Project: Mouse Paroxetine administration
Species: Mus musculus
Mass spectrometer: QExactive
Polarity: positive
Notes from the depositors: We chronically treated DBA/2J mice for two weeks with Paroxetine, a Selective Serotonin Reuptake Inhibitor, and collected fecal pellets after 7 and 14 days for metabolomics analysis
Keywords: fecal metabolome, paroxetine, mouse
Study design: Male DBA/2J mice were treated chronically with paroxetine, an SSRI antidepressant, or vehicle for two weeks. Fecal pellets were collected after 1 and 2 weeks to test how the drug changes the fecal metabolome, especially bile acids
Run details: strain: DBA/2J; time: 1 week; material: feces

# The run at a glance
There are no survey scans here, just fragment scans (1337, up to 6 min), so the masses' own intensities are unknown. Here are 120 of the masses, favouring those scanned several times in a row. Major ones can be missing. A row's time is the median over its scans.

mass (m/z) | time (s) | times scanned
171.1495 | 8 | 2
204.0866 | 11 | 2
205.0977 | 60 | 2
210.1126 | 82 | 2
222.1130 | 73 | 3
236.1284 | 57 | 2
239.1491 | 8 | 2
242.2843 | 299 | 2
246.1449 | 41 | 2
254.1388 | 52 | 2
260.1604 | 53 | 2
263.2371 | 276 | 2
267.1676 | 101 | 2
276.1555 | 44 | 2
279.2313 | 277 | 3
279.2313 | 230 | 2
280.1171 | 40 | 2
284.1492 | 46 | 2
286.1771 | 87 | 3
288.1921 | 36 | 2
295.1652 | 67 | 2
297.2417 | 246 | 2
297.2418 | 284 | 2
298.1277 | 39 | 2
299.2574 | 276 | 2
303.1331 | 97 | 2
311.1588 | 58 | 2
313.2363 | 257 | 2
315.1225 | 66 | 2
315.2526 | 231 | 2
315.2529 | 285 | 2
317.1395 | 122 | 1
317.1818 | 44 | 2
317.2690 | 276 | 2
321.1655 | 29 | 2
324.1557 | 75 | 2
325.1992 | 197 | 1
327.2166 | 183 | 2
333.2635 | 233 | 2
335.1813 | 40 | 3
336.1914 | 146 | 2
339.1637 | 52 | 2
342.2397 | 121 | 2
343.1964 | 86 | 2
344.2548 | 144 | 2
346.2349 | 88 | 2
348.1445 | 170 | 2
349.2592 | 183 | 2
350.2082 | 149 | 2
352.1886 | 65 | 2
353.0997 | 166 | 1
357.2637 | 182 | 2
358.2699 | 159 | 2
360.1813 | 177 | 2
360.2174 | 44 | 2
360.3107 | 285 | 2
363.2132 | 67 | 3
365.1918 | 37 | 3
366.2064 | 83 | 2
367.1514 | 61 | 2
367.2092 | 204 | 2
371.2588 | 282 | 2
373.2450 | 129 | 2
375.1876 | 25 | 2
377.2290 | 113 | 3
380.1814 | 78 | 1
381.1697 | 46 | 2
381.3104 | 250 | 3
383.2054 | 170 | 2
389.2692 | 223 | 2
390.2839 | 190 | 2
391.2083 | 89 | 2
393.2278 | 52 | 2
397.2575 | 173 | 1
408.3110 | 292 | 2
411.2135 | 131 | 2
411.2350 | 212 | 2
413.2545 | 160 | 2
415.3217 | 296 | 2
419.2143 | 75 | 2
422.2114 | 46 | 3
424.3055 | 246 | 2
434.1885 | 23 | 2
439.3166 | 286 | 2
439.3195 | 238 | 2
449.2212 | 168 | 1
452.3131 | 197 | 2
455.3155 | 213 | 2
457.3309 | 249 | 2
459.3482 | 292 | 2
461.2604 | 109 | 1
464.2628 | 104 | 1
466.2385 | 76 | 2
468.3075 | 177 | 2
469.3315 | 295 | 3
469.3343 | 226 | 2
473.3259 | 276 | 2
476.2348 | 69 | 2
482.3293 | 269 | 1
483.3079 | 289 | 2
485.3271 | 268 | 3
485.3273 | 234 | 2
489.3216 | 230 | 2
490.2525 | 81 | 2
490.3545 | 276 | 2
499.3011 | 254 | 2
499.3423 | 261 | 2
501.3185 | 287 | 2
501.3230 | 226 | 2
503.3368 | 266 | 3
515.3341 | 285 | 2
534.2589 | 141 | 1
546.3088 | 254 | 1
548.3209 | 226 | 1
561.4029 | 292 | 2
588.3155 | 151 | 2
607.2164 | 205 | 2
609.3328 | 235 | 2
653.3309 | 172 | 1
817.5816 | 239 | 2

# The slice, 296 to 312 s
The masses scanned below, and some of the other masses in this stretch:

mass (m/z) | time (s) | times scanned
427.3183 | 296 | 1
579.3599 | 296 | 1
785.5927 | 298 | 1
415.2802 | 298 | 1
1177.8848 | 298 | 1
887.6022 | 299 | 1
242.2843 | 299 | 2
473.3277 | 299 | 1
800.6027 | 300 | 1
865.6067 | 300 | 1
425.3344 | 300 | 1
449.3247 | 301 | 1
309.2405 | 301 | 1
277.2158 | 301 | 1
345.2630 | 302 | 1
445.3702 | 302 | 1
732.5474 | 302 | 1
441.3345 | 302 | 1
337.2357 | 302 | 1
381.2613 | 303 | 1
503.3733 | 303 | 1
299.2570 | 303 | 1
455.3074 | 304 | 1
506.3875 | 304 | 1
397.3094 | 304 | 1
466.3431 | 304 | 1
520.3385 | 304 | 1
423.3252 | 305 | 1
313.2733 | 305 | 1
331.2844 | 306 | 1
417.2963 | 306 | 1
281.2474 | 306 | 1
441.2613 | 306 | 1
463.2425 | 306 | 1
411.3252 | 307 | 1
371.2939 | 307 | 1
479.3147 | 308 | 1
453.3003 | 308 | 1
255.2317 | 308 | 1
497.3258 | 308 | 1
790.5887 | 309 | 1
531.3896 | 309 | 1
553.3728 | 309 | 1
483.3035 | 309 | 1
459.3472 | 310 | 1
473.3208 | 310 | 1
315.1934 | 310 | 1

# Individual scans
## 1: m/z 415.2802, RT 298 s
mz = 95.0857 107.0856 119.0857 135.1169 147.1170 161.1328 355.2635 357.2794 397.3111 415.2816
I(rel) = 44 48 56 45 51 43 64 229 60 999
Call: [M+Na]+ of C24H40O4; probably ChenoDeoxyCholic acid, CC(CCC(=O)O)C1CCC2C3C(O)CC4CC(O)CCC4(C)C3CCC12C or a near isomer. Likely class: Steroids and steroid derivatives.
Peak formulas, by exact mass: 95.0857 C7H11+ | 107.0856 C8H11+ | 119.0857 C9H11+ | 135.1169 C10H15+ | 147.1170 C11H15+ | 161.1328 C12H17+ | 415.2816 C24H40NaO4+ (precursor)

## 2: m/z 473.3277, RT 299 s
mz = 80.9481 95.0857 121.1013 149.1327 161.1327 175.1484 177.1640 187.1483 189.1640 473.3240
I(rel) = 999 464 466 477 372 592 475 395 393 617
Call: Ion formula probably C29H45O5+.
Peak formulas, by exact mass: 95.0857 C7H11+ | 121.1013 C9H13+ | 149.1327 C11H17+ | 161.1327 C12H17+ | 175.1484 C13H19+ | 177.1640 C13H21+ | 187.1483 C14H19+ | 189.1640 C14H21+ | 473.3240 C29H45O5+ (precursor)

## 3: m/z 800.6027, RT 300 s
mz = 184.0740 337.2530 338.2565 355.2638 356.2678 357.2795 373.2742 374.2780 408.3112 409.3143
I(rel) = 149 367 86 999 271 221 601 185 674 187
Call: Ion formula probably C48H82NO8+. Another ion of the same compound would help confirm this.
Peak formulas, by exact mass: 337.2530 C24H33O+ | 355.2638 C24H35O2+ | 357.2795 C24H37O2+ | 373.2742 C24H37O3+ | 408.3112 C24H42NO4+

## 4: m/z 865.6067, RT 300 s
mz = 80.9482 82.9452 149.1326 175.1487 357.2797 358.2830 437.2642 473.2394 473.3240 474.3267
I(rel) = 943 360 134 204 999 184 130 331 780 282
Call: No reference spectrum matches. Formula: undetermined. Fragments with one fitting formula: 149.1326 C11H17+.

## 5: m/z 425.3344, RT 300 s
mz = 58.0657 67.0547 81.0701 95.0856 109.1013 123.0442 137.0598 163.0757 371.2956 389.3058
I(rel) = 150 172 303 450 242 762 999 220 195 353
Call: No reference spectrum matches. Formula: undetermined. Fragments with one fitting formula: 109.1013 C8H13+, 95.0856 C7H11+, 81.0701 C6H9+, 67.0547 C5H7+, 58.0657 C3H8N+.

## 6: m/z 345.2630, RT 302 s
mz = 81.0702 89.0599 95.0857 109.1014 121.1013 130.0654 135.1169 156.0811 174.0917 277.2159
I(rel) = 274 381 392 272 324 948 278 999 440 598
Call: Ion formula probably C19H37O5+.
Peak formulas, by exact mass: 81.0702 C6H9+ | 95.0857 C7H11+ | 109.1014 C8H13+ | 121.1013 C9H13+ | 135.1169 C10H15+ | 277.2159 C18H29O2+

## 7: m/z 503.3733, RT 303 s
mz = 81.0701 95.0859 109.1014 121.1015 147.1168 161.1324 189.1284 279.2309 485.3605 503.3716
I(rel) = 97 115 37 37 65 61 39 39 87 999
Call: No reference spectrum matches. Formula: undetermined. Fragments with one fitting formula: 161.1324 C12H17+, 147.1168 C11H15+, 121.1015 C9H13+, 109.1014 C8H13+, 95.0859 C7H11+, 81.0701 C6H9+.

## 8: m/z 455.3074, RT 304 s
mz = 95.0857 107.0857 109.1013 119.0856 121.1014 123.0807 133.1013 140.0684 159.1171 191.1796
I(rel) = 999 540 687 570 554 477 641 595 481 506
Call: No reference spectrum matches. Formula: undetermined. Fragments with one fitting formula: 159.1171 C12H15+, 133.1013 C10H13+, 121.1014 C9H13+, 119.0856 C9H11+, 109.1013 C8H13+, 107.0857 C8H11+, 95.0857 C7H11+.

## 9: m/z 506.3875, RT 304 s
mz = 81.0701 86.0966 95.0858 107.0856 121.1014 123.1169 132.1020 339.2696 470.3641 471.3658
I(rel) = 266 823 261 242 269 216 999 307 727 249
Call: Ion C30H52NO5+, likely [M+H]+ of C30H51NO5; structure open. This scan alone may not settle the call.
Peak formulas, by exact mass: 81.0701 C6H9+ | 86.0966 C5H12N+ | 95.0858 C7H11+ | 107.0856 C8H11+ | 121.1014 C9H13+ | 123.1169 C9H15+ | 132.1020 C6H14NO2+ | 470.3641 C30H48NO3+ (loss of 2 H2O)

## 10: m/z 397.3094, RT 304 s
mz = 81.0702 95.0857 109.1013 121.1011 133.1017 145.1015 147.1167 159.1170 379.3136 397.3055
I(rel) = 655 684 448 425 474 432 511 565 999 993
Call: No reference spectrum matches. Formula: undetermined. Fragments with one fitting formula: 159.1170 C12H15+, 147.1167 C11H15+, 145.1015 C11H13+, 133.1017 C10H13+, 121.1011 C9H13+, 109.1013 C8H13+, 95.0857 C7H11+, 81.0702 C6H9+.

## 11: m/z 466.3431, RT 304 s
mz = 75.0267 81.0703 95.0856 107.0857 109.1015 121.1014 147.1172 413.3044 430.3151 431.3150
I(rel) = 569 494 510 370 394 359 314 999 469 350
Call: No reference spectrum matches. Formula: undetermined. Fragments with one fitting formula: 147.1172 C11H15+, 121.1014 C9H13+, 109.1015 C8H13+, 107.0857 C8H11+, 95.0856 C7H11+, 81.0703 C6H9+.

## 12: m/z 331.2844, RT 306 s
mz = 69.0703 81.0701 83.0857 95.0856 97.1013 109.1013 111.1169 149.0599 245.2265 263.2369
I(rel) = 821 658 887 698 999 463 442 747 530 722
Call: Ion C19H39O4+, likely [M+H]+ of C19H38O4; structure open. Likely class: Fatty Acyls.
Peak formulas, by exact mass: 69.0703 C5H9+ | 81.0701 C6H9+ | 83.0857 C6H11+ | 95.0856 C7H11+ | 97.1013 C7H13+ | 109.1013 C8H13+ | 111.1169 C8H15+ | 245.2265 C18H29+ | 263.2369 C18H31O+
Candidates for C19H38O4 [M+H]+, with the chance of each: methyl 9,18-dihydroxyoctadecanoate, COC(=O)CCCCCCCC(O)CCCCCCCCCO (0.18) | methyl 10,18-dihydroxyoctadecanoate, COC(=O)CCCCCCCCC(O)CCCCCCCCO (0.16) | methyl 9,10-dihydroxyoctadecanoate, CCCCCCCCC(O)C(O)CCCCCCCC(=O)OC (0.04) | not listed (0.62)

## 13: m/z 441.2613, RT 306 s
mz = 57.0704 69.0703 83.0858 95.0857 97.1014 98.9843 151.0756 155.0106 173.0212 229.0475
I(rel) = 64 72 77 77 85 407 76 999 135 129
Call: Tentatively the lipid LPG O-14:1 (C20H41O8P, [M+H]+).
Peak formulas, by exact mass: 57.0704 C4H9+ | 69.0703 C5H9+ | 83.0858 C6H11+ | 95.0857 C7H11+ | 97.1014 C7H13+ | 98.9843 H4O4P+ | 151.0756 C9H11O2+ | 155.0106 C3H8O5P+ | 173.0212 C3H10O6P+ | 229.0475 C6H14O7P+

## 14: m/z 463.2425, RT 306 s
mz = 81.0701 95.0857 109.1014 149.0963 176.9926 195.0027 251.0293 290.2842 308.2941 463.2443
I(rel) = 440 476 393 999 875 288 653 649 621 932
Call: Appears at about the same time as scan 13, and the two masses fit one molecule, C20H41O8P, as [M+H]+ there and [M+Na]+ here. Probably LPG O-14:1, C20H41O8P, as [M+Na]+.
Peak formulas, by exact mass: 81.0701 C6H9+ | 95.0857 C7H11+ | 109.1014 C8H13+ | 149.0963 C10H13O+ | 176.9926 C3H7NaO5P+ | 195.0027 C3H9NaO6P+ | 251.0293 C6H13NaO7P+ | 463.2443 C20H41NaO8P+ (precursor)

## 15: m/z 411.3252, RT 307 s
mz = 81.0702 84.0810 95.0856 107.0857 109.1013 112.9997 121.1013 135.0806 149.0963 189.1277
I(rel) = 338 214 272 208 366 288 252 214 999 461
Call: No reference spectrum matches. Formula: undetermined. Fragments with one fitting formula: 121.1013 C9H13+, 109.1013 C8H13+, 107.0857 C8H11+, 95.0856 C7H11+, 84.0810 C5H10N+, 81.0702 C6H9+. Commonly read as 84.0810 (lysine or pipecolate immonium), though other structures fit.

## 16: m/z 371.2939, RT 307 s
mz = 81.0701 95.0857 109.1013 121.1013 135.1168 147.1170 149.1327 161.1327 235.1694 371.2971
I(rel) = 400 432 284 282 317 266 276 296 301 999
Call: [M+H-2H2O]+ of C25H42O4; probably Methyl Deoxycholate, COC(=O)CCC(C)C1CCC2C3CCC4CC(O)CCC4(C)C3CC(O)C12C or a near isomer. Likely class: Steroids and steroid derivatives.
Peak formulas, by exact mass: 81.0701 C6H9+ | 95.0857 C7H11+ | 109.1013 C8H13+ | 121.1013 C9H13+ | 135.1168 C10H15+ | 147.1170 C11H15+ | 149.1327 C11H17+ | 161.1327 C12H17+ | 235.1694 C15H23O2+ (loss of C10H16) | 371.2971 C25H39O2+ (precursor)
Candidates, with the chance of each: Methyl Deoxycholate, COC(=O)CCC(C)C1CCC2C3CCC4CC(O)CCC4(C)C3CC(O)C12C as [M+H-2H2O]+ (0.47) | COC(=O)CCC(C)C1CCC2C3C(O)CC4CC(O)CCC4(C)C3CCC12C as [M+H-2H2O]+ (0.06) | COC(=O)CCC(C)C1CCC2C3CCC4C=CCCC4(C)C3CC(O)C12C as [M+H-H2O]+ (0.05) | COC(=O)CCC(C)C1CCC2C3CCC4CC(O)CCC4(C)C3C(O)CC12C as [M+H-2H2O]+ (0.05) | CC(CCC(=O)O)C1(C)CCC2C3C(O)CC4CC(O)CCC4(C)C3CCC21C as [M+H-2H2O]+ (0.03) | not listed (0.34)

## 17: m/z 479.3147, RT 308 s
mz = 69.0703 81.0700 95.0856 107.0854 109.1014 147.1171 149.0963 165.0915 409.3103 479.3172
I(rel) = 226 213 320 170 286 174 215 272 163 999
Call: Ion formula probably C29H44NaO4+. Another ion of the same compound would help confirm this.
Peak formulas, by exact mass: 69.0703 C5H9+ | 81.0700 C6H9+ | 95.0856 C7H11+ | 107.0854 C8H11+ | 109.1014 C8H13+ | 147.1171 C11H15+ | 149.0963 C10H13O+ | 165.0915 C10H13O2+ | 479.3172 C29H44NaO4+ (precursor)

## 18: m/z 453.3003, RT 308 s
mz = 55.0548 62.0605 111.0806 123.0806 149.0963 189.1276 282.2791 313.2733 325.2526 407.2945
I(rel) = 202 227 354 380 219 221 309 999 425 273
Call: Ion C29H41O4+, likely [M+H]+ of C29H40O4; structure open.
Peak formulas, by exact mass: 55.0548 C4H7+ | 111.0806 C7H11O+ | 123.0806 C8H11O+ | 149.0963 C10H13O+ | 189.1276 C13H17O+ | 325.2526 C23H33O+ (loss of C6H8O3) | 407.2945 C28H39O2+ (loss of CH2O2)

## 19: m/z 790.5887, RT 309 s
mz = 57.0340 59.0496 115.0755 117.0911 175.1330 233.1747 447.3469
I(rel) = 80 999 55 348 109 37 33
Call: [M+NH4]+ of C39H80O14, probably CC(O)COC(C)COC(C)COC(C)COC(C)COC(C)COC(C)COC(C)COC(C)COC(C)COC(C)COC(C)COC(C)CO. Likely class: Organooxygen compounds.
Peak formulas, by exact mass: 57.0340 C3H5O+ | 59.0496 C3H7O+ | 115.0755 C6H11O2+ | 117.0911 C6H13O2+ | 175.1330 C9H19O3+
Candidates for C39H80O14 [M+NH4]+, with the chance of each: CC(O)COC(C)COC(C)COC(C)COC(C)COC(C)COC(C)COC(C)COC(C)COC(C)COC(C)COC(C)COC(C)CO (0.77) | not listed (0.23)

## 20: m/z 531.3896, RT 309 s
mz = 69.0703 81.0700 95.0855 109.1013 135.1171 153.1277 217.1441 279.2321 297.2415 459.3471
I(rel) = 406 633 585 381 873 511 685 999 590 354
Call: Ion C29H55O8+, likely [M+H]+ of C29H54O8; structure open.
Peak formulas, by exact mass: 69.0703 C5H9+ | 81.0700 C6H9+ | 95.0855 C7H11+ | 109.1013 C8H13+ | 135.1171 C10H15+ | 153.1277 C10H17O+ | 217.1441 C11H21O4+ | 279.2321 C18H31O2+ | 297.2415 C18H33O3+ | 459.3471 C29H47O4+

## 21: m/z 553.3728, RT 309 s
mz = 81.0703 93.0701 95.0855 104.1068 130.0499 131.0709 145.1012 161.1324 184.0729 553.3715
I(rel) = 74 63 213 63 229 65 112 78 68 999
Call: Elutes with scan 20, and the two masses fit one molecule, C29H54O8, as [M+H]+ there and [M+Na]+ here. Going by this scan only: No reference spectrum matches. Formula: undetermined. Fragments with one fitting formula: 161.1324 C12H17+, 145.1012 C11H13+, 130.0499 C5H8NO3+, 104.1068 C5H14NO+, 95.0855 C7H11+, 93.0701 C7H9+, 81.0703 C6H9+. Commonly read as 104.1068 (choline), though other structures fit.

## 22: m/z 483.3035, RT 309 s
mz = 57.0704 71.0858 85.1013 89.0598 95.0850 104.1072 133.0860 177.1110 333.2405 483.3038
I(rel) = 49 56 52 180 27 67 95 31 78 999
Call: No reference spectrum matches. Formula: undetermined. Fragments with one fitting formula: 104.1072 C5H14NO+, 89.0598 C4H9O2+, 85.1013 C6H13+, 71.0858 C5H11+, 57.0704 C4H9+. Commonly read as 104.1072 (choline), 89.0598 (polyethylene glycol unit), though other structures fit.

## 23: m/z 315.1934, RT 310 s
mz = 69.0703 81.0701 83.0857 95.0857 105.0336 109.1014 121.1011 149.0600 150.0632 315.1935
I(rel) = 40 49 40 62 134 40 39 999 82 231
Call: Ion C20H27O3+, likely [M+H]+ of C20H26O3; structure open.
Peak formulas, by exact mass: 81.0701 C6H9+ | 83.0857 C6H11+ | 95.0857 C7H11+ | 105.0336 C7H5O+ | 109.1014 C8H13+ | 149.0600 C9H9O2+ (loss of C11H18O) | 315.1935 C20H27O3+ (precursor)
Candidates for C20H26O3 [M+H]+, with the chance of each: CC(C)c1ccc2c(c1)C(=O)CC1C(C)(C(=O)O)CCCC21C (0.25) | CC(C)c1ccc2c(c1)C(=O)CC1C(C)(OC=O)CCCC21C (0.12) | C=C(CO)c1ccc2c(c1)CCC1C(C)(C(=O)O)CCCC21C (0.07) | Estradiol acetate, CC(=O)Oc1ccc2c(c1)CCC1C2CCC2(C)C(O)CCC12 (0.05) | CC(C)c1c(O)ccc2c1C=CC1C(C)(C(=O)O)CCCC21C (0.03) | not listed (0.48)

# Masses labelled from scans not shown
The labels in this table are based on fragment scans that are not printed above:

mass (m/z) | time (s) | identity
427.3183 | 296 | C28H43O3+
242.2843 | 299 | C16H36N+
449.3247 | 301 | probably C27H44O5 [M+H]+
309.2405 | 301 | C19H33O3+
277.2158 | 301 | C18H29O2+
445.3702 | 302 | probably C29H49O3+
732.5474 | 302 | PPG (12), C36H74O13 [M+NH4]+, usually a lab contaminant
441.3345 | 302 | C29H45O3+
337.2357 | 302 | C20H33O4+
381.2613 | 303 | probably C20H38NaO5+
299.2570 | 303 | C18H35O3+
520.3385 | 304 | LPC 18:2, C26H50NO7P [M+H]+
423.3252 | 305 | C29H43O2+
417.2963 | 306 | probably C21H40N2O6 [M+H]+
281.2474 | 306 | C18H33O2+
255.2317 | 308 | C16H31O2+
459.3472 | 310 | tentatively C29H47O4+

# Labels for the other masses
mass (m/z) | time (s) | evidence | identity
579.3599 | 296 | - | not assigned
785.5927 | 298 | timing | probably [2M+H]+ of the molecule that gives 415.2802 (likely ChenoDeoxyCholic acid or an isomer)
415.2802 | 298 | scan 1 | likely ChenoDeoxyCholic acid or an isomer, C24H40O4 [M+Na]+
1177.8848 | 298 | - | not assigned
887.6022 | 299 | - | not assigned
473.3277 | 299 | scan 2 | tentatively C29H45O5+
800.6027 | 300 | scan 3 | tentatively C48H82NO8+
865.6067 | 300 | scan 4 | not assigned
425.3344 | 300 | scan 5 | not assigned
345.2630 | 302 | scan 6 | tentatively C19H37O5+
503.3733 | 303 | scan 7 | not assigned
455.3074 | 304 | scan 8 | not assigned
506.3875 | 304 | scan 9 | probably C30H51NO5 [M+H]+
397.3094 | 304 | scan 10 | not assigned
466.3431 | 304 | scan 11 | not assigned
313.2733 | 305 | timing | probably [M+H-H2O]+ of the molecule that gives 331.2844 (C19H38O4)
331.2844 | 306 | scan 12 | probably C19H38O4 [M+H]+
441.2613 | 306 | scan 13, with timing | probably [M+H]+ of the molecule that gives 463.2425 (likely LPG O-14:1)
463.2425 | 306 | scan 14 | likely LPG O-14:1, C20H41O8P [M+Na]+
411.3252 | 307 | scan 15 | not assigned
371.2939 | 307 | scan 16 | likely Methyl Deoxycholate or an isomer, C25H42O4 [M+H-2H2O]+
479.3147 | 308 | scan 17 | tentatively C29H44NaO4+
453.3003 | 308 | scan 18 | probably C29H40O4 [M+H]+
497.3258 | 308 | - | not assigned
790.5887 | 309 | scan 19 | likely CC(O)COC(C)COC(C)COC(C)COC(C)COC(C)COC(C)COC(C)COC(C)COC(C)COC(C)COC(C)COC(C)CO, C39H80O14 [M+NH4]+, usually a lab contaminant
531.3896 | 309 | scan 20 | probably C29H54O8 [M+H]+
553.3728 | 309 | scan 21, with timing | probably [M+Na]+ of the molecule that gives 531.3896 (C29H54O8)
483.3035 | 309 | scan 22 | not assigned
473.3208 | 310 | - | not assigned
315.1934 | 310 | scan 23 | probably C20H26O3 [M+H]+

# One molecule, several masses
- At 298 s, 2 masses probably come from one molecule, likely ChenoDeoxyCholic acid or an isomer (C24H40O4): 415.2802 [M+Na]+ and 785.5927 [2M+H]+.
- At 306 s, 2 masses probably come from one molecule, C19H38O4: 331.2844 [M+H]+ and 313.2733 [M+H-H2O]+.
- At 306 s, 2 masses probably come from one molecule, likely LPG O-14:1 (C20H41O8P): 463.2425 [M+Na]+ and 441.2613 [M+H]+.
- At 309 s, 2 masses probably come from one molecule, C29H54O8: 531.3896 [M+H]+ and 553.3728 [M+Na]+.